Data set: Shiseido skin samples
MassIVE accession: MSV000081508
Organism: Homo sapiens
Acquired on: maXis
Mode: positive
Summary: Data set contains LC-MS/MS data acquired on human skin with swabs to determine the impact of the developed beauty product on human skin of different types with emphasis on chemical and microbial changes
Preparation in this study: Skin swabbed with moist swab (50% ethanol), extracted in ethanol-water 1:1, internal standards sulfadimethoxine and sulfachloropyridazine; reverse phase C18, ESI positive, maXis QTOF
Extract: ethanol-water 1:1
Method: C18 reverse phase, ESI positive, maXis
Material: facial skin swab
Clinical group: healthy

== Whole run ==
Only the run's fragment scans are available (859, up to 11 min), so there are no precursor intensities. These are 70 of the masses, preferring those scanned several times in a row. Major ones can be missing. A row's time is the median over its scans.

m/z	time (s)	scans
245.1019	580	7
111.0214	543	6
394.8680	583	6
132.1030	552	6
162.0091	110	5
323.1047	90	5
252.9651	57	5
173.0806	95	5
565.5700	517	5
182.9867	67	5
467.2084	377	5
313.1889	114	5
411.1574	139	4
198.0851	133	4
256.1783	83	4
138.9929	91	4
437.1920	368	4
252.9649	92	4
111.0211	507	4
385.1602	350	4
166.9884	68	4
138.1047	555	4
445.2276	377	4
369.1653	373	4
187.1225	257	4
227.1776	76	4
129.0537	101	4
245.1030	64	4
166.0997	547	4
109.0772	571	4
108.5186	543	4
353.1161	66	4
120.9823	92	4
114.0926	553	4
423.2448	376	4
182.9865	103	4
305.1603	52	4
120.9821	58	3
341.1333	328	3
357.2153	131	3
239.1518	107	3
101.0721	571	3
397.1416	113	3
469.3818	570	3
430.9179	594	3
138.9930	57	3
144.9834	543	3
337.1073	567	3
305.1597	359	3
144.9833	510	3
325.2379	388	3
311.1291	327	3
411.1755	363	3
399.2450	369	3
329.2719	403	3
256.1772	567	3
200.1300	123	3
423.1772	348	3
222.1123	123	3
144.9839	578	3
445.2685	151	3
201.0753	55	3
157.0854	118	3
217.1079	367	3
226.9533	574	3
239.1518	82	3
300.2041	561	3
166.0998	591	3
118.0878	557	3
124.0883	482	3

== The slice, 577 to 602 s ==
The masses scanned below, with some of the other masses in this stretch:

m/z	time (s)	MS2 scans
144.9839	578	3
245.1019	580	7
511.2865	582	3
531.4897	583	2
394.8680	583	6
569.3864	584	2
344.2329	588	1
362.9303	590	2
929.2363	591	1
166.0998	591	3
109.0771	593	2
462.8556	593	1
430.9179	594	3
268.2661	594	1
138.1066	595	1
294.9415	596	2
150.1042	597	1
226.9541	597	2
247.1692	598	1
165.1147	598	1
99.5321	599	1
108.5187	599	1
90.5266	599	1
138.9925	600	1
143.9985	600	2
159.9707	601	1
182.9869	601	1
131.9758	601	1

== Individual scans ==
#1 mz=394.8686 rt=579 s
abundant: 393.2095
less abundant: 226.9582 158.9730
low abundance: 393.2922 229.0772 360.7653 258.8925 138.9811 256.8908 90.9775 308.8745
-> Reads as salt cluster ion (C3H7O8Cl2Na5K+). A better scan would help confirm this. Confidence 0.94.

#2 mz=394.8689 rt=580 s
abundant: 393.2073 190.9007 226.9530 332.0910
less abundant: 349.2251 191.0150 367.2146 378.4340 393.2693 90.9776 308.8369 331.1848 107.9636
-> Likely inorganic or metal-containing ion. A better scan would help confirm this. Confidence 0.77.

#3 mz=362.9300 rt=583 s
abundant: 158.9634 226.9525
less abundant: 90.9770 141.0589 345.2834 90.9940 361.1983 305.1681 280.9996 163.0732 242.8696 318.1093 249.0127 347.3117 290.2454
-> Likely salt cluster ion. A better scan would help confirm this. Confidence 0.78.

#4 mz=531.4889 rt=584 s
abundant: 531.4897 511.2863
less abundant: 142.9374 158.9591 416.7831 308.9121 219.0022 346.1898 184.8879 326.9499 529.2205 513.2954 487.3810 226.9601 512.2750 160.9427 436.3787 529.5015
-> Ion formula C32H64N2NaO2+; adduct and structure open. This ion alone may not settle the call. Some main peaks are unassigned, so the spectrum may be mixed.

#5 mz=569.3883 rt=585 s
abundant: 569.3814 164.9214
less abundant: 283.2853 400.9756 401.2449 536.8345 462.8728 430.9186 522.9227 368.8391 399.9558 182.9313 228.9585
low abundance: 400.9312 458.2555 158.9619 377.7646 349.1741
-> Ion formula probably C33H54NaO6+. This ion alone may not settle the call. Some main peaks are unassigned, so the spectrum may be mixed.

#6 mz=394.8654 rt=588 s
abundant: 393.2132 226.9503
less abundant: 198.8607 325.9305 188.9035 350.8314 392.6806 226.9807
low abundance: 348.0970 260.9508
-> Reads as salt cluster ion (C3H7O8Cl2Na5K+). A better scan would help confirm this. Confidence 0.93.

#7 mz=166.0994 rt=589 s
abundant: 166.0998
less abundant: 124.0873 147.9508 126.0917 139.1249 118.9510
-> Ion C8H12N3O+, likely [M+H]+ of C8H11N3O; structure open. Confidence 0.87. Class: Organonitrogen compounds. A better scan would help confirm this.
Peak formulas, by exact mass:
  124.0873 = C6H10N3+ (loss of C2H2O)
  126.0917 = C7H12NO+ (loss of CN2)

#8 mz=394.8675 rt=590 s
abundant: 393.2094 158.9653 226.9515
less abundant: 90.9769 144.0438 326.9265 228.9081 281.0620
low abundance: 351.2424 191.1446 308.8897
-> Likely inorganic or metal-containing ion. Confidence 0.80.

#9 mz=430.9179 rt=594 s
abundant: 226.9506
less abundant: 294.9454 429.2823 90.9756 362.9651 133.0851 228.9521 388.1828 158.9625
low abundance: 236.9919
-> Likely salt cluster ion. Confidence 0.80.

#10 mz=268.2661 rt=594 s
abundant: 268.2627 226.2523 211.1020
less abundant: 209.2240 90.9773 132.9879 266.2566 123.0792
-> Ion formula C17H34NO+; adduct and structure open. A better scan would help confirm this.

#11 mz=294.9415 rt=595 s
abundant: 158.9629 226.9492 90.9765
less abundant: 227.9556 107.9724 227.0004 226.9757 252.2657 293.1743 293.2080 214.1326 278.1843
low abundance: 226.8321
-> Likely salt cluster ion. Confidence 0.97.

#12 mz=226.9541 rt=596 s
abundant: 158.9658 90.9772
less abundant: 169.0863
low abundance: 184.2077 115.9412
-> Likely salt cluster ion. A better scan would help confirm this. Confidence 0.89.

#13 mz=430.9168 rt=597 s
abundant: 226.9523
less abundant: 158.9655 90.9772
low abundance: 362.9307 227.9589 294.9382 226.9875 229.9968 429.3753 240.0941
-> Likely salt cluster ion. Confidence 0.80.

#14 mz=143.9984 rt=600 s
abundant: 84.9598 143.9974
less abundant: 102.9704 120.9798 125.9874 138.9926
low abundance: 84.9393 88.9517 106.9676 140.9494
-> Likely inorganic or metal-containing ion. Confidence 0.80.

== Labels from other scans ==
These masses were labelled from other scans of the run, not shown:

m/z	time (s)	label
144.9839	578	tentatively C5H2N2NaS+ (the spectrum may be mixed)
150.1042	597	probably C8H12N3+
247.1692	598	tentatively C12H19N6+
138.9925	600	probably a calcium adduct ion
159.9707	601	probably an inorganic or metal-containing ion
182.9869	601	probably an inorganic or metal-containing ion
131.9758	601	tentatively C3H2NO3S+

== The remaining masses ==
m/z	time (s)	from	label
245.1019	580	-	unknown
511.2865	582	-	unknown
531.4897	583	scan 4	probably C32H64N2NaO2+ (the spectrum may be mixed)
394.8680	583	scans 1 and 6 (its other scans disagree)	probably a salt cluster ion
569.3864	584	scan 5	tentatively C33H54NaO6+ (the spectrum may be mixed)
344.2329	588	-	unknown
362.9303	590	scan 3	probably a salt cluster ion
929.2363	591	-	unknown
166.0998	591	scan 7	probably C8H11N3O [M+H]+
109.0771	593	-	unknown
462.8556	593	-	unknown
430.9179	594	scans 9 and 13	probably a salt cluster ion
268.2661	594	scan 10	probably C17H34NO+
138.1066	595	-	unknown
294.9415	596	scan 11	probably a salt cluster ion
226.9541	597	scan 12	probably a salt cluster ion
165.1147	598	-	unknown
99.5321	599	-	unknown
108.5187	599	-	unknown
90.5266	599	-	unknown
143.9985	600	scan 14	probably an inorganic or metal-containing ion